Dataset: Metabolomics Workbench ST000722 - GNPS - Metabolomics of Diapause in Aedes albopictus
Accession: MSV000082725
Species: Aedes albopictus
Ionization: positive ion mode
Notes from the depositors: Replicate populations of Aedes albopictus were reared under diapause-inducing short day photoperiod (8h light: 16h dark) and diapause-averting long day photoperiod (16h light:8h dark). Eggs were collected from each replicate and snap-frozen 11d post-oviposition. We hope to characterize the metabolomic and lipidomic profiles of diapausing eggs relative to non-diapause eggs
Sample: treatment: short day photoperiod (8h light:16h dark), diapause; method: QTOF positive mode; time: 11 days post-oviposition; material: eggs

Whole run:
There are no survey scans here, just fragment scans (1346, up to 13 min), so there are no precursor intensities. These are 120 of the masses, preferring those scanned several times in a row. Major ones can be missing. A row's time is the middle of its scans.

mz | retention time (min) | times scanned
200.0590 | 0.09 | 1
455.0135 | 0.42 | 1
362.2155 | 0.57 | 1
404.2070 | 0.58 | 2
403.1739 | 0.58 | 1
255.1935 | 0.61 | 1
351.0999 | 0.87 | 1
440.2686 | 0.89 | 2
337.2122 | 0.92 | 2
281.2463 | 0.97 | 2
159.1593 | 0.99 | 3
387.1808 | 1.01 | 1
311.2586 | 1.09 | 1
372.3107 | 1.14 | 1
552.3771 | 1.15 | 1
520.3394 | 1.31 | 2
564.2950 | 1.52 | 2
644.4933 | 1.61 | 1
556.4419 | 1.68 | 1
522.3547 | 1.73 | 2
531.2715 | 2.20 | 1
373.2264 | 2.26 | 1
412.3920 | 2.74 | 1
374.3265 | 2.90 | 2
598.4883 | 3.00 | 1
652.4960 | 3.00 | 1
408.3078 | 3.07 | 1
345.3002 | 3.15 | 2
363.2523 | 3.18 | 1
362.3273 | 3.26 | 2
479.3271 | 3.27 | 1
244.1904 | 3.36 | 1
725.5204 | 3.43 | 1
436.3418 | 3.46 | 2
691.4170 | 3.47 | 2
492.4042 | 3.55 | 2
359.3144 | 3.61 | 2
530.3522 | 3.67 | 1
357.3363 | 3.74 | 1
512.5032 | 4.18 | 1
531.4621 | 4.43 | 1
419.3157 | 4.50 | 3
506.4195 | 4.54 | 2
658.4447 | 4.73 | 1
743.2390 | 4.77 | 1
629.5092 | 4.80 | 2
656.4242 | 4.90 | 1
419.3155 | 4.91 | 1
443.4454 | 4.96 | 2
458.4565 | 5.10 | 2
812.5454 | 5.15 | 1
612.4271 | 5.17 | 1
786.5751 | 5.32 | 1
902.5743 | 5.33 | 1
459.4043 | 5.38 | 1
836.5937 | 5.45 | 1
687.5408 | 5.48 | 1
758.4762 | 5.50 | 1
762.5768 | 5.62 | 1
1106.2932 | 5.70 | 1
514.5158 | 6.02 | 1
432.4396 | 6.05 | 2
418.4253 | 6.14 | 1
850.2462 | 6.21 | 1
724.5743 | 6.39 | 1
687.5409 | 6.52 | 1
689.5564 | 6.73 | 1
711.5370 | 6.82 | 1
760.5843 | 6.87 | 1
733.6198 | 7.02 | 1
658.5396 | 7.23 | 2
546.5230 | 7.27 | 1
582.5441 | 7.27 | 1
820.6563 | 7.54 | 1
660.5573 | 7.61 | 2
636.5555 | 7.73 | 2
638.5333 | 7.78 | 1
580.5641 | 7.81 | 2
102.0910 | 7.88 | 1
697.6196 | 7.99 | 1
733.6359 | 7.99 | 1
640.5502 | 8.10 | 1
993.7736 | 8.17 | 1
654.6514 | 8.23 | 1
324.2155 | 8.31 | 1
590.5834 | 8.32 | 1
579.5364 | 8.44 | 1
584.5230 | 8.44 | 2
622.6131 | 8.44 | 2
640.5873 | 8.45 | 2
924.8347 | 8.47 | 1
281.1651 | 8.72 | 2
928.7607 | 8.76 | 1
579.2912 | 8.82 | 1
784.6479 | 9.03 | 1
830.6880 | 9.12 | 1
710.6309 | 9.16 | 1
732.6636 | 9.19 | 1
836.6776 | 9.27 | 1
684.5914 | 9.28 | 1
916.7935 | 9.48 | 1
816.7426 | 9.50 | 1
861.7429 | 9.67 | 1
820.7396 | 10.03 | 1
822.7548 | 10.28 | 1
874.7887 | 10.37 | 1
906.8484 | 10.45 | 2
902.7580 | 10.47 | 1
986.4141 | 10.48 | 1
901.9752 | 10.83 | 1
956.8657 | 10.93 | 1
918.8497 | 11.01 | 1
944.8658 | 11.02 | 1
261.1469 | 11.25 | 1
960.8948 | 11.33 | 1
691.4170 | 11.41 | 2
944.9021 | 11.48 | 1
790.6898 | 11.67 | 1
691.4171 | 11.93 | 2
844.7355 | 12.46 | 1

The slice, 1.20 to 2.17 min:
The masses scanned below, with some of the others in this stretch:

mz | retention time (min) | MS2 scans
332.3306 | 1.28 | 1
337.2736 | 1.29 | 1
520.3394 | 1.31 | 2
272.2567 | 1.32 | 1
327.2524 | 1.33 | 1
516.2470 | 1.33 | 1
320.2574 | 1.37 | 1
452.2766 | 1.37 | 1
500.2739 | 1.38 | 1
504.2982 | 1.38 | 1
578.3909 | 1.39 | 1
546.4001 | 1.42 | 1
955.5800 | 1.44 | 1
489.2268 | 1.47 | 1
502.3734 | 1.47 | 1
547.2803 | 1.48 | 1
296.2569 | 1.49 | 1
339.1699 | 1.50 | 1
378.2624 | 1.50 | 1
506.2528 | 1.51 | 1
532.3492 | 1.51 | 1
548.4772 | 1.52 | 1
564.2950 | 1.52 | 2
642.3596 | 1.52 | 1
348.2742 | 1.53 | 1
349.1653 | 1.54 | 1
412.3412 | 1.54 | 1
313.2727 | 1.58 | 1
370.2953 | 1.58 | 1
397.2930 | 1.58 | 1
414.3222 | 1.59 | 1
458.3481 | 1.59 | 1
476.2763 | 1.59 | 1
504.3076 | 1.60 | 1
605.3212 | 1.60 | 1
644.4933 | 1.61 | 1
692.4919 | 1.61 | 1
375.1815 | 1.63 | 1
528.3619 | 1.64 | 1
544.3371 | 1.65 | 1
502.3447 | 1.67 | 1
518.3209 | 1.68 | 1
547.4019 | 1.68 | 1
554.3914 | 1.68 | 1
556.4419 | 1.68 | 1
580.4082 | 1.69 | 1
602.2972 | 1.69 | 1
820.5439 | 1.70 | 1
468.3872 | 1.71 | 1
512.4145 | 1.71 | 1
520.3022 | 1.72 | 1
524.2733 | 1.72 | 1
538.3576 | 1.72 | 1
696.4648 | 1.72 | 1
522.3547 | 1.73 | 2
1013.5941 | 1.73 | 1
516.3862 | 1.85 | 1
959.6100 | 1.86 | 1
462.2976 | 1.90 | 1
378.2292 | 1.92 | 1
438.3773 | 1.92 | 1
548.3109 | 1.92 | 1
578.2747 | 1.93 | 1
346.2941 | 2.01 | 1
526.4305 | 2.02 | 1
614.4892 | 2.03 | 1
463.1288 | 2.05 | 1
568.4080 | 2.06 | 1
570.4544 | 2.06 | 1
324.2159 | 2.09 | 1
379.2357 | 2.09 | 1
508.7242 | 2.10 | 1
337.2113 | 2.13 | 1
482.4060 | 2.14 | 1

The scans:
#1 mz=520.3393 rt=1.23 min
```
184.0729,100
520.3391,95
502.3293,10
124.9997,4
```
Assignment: C26H51NO7P+; most likely C26H50NO7P as [M+H]+. No structure assigned.

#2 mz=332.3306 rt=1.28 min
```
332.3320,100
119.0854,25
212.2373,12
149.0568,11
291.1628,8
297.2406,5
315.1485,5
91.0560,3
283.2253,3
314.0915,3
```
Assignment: [M]+ of C23H42N; probably Benzyl-dimethyl-tetradecylammonium, CCCCCCCCCCCCCC[N+](C)(C)Cc1ccccc1 or a near isomer.

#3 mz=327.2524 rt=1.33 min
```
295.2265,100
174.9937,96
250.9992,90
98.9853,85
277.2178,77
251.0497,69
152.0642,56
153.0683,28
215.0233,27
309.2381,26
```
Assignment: Tentative composition C19H35O4+.

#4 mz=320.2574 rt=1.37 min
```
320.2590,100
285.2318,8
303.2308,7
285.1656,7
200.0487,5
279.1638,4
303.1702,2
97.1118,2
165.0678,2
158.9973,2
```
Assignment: Tentative composition C20H34NO2+.

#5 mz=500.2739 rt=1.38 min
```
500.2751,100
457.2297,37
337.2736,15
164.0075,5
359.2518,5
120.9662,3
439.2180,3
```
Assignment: [M+Na]+ of LPE 18:2, C23H44NO7P.

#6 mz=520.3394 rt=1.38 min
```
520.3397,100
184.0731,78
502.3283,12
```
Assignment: [M+H]+ of LPC 18:2, C26H50NO7P (rule-based lipid annotation). The chain is known only by its carbons and double bonds.

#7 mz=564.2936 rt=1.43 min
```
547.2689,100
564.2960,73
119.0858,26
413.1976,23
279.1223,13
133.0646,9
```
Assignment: Tentative composition C33H42NO7+.

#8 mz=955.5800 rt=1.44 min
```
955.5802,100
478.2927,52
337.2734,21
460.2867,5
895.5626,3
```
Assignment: Elutes with scan 5, and together they fit one molecule, C23H44NO7P, as [M+Na]+ there and [2M+H]+ here. The ion is then C46H89N2O14P2+.

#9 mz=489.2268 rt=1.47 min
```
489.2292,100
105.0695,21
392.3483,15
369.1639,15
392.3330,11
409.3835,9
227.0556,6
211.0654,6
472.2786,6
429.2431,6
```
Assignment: By mass alone: 105.0695 C8H9+.

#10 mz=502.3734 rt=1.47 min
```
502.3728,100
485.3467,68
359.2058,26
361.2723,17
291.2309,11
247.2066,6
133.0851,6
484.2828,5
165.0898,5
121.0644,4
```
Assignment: C27H52NO7+; most likely C27H48O7 as [M+NH4]+. No structure assigned. Class: Benzene and substituted derivatives.
Structure candidates for C27H48O7 [M+NH4]+, most likely first:
0.13 CCCCCCC(C)(C)c1ccc(OCCOCCOCCOCCOCCOCCO)cc1
0.12 CCCCCCCCCc1ccc(OCCOCCOCCOCCOCCOCCO)cc1
0.75 something else

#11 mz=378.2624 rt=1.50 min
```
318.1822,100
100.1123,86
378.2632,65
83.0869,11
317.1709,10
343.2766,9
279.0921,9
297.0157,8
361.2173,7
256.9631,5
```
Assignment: Tentative composition C25H33N2O+. The selected precursor is its M+1 isotope peak.

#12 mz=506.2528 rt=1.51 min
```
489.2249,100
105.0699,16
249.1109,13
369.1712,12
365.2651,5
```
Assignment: Tentative composition C30H36NO6+.

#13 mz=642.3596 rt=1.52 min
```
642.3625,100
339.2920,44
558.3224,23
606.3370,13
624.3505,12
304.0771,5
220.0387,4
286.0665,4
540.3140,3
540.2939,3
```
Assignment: Tentative formulas, best first: C29H57NO12P+ 0.46; C36H52NO9+ 0.39. Losses from the precursor: H2O to 624.3505, 2 H2O to 606.3370.

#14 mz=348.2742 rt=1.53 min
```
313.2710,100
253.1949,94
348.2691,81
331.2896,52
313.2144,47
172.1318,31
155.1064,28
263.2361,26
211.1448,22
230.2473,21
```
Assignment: No confident match or formula.

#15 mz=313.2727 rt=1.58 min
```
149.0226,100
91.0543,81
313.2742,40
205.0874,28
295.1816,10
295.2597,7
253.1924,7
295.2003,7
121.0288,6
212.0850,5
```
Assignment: Tentative composition C19H37O3+. May be an in-source fragment.

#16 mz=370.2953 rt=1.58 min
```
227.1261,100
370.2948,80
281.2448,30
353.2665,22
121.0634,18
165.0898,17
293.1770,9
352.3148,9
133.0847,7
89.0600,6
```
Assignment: Tentatively CCCCCCC(C)(C)c1ccc(OCCOCCOCCO)cc1 or a related isomer (C21H36O4, [M+NH4]+).
Structure candidates for C21H36O4 [M+NH4]+, most likely first:
0.43 CCCCCCC(C)(C)c1ccc(OCCOCCOCCO)cc1
0.03 2-[2-[2-(4-nonylphenoxy)ethoxy]ethoxy]ethanol, CCCCCCCCCc1ccc(OCCOCCOCCO)cc1
0.54 something else

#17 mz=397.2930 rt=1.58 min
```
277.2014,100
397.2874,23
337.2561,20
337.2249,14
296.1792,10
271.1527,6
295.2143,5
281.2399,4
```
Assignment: Tentative composition C23H41O5+. Another ion of the same compound would help confirm this.

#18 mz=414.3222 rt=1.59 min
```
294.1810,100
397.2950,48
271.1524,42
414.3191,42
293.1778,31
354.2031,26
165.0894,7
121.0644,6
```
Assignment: C23H44NO5+; most likely C23H40O5 as [M+NH4]+. No structure assigned. Much of the strong signal is not assigned to this ion.

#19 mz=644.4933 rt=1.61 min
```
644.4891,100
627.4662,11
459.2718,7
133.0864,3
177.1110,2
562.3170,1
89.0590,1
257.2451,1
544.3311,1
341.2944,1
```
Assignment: C32H70NO11+; most likely C32H66O11 as [M+NH4]+. No structure assigned. This scan alone may not settle the call.
Structure candidates for C32H66O11 [M+NH4]+, most likely first:
0.33 CCCCCCCCCCCCOCCOCCOCCOCCOCCOCCOCCOCCOCCOCCO
0.67 something else

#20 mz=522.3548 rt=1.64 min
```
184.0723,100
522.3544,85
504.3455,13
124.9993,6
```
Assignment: The ion is C26H53NO7P+. Class: Glycerophospholipids.

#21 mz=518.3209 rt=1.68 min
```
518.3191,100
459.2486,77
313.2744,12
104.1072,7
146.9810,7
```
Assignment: Tentatively the lipid LPC 16:0 (C24H50NO7P, [M+Na]+).

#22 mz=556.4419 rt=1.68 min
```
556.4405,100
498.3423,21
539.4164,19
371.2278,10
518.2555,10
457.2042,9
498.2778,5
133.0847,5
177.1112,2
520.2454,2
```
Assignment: The ion is C28H62NO9+.

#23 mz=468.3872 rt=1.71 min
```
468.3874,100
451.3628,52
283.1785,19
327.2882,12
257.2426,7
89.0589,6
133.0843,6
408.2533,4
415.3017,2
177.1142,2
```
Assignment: Tentative composition C24H54NO7+. The call may need more than this one scan.

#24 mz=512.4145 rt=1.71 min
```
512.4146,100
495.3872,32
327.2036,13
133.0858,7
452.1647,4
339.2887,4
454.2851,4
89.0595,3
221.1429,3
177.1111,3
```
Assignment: C26H58NO8+; most likely C26H54O8 as [M+NH4]+. No structure assigned. Class: Organooxygen compounds. This scan alone may not settle the call.
Structure candidates for C26H54O8 [M+NH4]+, most likely first:
0.41 Dodecylheptaglycol, CCCCCCCCCCCCOCCOCCOCCOCCOCCOCCOCCO
0.59 something else

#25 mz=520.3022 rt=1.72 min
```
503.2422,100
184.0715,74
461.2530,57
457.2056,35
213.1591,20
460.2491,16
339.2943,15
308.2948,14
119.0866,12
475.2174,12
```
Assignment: Unknown.

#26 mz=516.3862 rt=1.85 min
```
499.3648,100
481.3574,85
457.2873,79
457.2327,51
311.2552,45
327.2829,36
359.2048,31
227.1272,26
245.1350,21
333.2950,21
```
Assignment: Unassigned.

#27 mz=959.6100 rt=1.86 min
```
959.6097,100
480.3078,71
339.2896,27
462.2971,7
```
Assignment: Tentative composition C46H93N2O14P2+. Class: Glycerophospholipids.

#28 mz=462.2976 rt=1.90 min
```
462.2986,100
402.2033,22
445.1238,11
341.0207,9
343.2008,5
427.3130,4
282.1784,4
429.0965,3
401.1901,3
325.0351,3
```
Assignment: Tentative composition C23H45NO6P+. Another ion of the same compound would help confirm this.

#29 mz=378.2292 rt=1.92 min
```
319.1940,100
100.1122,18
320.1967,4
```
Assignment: By mass alone: 100.1122 C6H14N+.

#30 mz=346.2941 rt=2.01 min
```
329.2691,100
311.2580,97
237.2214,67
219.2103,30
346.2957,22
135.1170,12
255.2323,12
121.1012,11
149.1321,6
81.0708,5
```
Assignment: C19H40NO4+; most likely C19H36O4 as [M+NH4]+. No structure assigned. Class: Glycerolipids.

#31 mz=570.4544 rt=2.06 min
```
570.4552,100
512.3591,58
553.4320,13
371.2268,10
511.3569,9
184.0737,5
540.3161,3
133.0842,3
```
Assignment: C29H64NO9+; most likely C29H60O9 as [M+NH4]+. No structure assigned.

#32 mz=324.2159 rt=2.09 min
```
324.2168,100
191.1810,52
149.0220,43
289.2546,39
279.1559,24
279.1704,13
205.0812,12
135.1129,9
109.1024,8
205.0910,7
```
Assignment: Tentative composition C18H30NO4+. The call may need more than this one scan.

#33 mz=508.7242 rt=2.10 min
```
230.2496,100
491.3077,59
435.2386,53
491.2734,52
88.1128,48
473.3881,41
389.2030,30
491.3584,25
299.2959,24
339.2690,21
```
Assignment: By mass alone: 88.1128 C5H14N+.

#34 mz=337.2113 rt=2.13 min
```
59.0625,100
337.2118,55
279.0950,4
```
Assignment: Tentative composition C18H29N2O4+. Much of the strong signal is not assigned to this ion.

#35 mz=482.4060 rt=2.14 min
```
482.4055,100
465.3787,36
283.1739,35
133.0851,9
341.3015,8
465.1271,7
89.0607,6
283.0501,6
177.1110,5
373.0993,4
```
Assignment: C25H56NO7+; most likely C25H52O7 as [M+NH4]+. No structure assigned. This scan alone may not settle the call.
Structure candidates for C25H52O7 [M+NH4]+, most likely first:
0.20 CCCCCCCCCCCCCOCCOCCOCCOCCOCCOCCO
0.08 CCCCCCCCCCCC(C)OCCOCCOCCOCCOCCOCCO (in silico)
0.72 something else

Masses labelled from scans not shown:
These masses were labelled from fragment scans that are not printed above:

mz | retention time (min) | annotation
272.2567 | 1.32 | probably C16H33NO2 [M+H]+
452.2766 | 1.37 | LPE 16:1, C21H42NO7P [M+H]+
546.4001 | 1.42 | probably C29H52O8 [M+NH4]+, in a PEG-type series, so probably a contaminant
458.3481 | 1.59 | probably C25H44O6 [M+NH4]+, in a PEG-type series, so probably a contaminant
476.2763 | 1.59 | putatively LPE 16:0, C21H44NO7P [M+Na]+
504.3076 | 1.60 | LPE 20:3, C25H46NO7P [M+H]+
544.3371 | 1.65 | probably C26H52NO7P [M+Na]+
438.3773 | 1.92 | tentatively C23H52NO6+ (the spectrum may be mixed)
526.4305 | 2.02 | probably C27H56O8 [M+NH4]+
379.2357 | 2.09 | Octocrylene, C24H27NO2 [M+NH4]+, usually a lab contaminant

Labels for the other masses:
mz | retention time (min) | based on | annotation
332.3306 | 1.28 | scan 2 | likely Benzyl-dimethyl-tetradecylammonium or an isomer, C23H42N [M]+, usually a lab contaminant
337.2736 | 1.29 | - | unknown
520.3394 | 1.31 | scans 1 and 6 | LPC 18:2, C26H50NO7P [M+H]+
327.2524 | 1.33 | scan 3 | tentatively C19H35O4+
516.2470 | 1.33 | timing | probably [M+K]+ of the molecule that gives 500.2739 (LPE 18:2)
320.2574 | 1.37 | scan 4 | tentatively C20H34NO2+
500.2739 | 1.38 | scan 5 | LPE 18:2, C23H44NO7P [M+Na]+
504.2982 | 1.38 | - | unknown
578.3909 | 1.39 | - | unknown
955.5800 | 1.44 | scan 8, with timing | probably [2M+H]+ of the molecule that gives 500.2739 (LPE 18:2)
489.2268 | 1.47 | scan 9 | unknown
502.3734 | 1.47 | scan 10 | probably C27H48O7 [M+NH4]+, in a PEG-type series, so probably a contaminant
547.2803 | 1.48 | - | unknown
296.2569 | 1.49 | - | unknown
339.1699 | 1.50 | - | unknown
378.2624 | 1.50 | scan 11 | perhaps an isotope peak of C25H33N2O+
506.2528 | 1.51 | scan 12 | tentatively C30H36NO6+
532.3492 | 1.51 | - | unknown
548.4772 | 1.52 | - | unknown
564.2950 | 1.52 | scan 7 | tentatively C33H42NO7+
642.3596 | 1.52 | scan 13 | unknown
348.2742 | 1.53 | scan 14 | unknown
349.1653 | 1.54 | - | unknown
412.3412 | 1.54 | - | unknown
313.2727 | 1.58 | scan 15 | tentatively C19H37O3+
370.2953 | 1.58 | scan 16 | tentatively CCCCCCC(C)(C)c1ccc(OCCOCCOCCO)cc1 or an isomer, C21H36O4 [M+NH4]+, usually a lab contaminant
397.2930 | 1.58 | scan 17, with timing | probably [M+H]+ of the molecule that gives 414.3222 (C23H40O5), in a PEG-type series, so probably a contaminant
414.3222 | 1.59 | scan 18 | probably C23H40O5 [M+NH4]+ (the spectrum may be mixed), in a PEG-type series, so probably a contaminant
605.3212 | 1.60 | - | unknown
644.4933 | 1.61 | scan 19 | probably C32H66O11 [M+NH4]+
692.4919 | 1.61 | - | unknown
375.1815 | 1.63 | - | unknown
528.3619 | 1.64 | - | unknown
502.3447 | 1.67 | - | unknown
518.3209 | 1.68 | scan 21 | tentatively LPC 16:0, C24H50NO7P [M+Na]+
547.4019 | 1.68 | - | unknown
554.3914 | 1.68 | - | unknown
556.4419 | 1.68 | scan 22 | probably C28H62NO9+
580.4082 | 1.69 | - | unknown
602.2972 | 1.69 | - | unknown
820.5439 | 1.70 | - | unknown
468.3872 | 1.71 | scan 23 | tentatively C24H54NO7+
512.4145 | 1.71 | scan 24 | probably C26H54O8 [M+NH4]+
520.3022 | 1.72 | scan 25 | unknown
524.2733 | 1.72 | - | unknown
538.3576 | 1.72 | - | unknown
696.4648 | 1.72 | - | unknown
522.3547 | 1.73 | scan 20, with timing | probably [M+H]+ of the molecule that gives 544.3371 (C26H52NO7P)
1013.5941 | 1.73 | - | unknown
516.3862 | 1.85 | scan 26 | unknown
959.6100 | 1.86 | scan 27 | tentatively C46H93N2O14P2+
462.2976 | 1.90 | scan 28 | tentatively C23H45NO6P+
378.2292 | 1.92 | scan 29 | unknown
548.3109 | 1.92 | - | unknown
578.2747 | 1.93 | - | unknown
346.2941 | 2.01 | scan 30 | probably C19H36O4 [M+NH4]+
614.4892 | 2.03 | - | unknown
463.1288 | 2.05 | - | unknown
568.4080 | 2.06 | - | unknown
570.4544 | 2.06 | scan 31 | probably C29H60O9 [M+NH4]+
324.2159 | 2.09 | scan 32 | tentatively C18H30NO4+
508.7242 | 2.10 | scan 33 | unknown
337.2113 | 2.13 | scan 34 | tentatively C18H29N2O4+ (the spectrum may be mixed)
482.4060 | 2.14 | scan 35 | probably C25H52O7 [M+NH4]+

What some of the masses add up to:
- At 1.38 min, 3 masses probably come from one molecule, LPE 18:2 (C23H44NO7P): 500.2739 [M+Na]+, 516.2470 [M+K]+ and 955.5800 [2M+H]+.
- At 1.59 min, 2 masses probably come from one molecule, C23H40O5, in a PEG-type series, so probably a contaminant: 414.3222 [M+NH4]+ and 397.2930 [M+H]+.
- At 1.65 min, 2 masses probably come from one molecule, C26H52NO7P: 544.3371 [M+Na]+ and 522.3547 [M+H]+.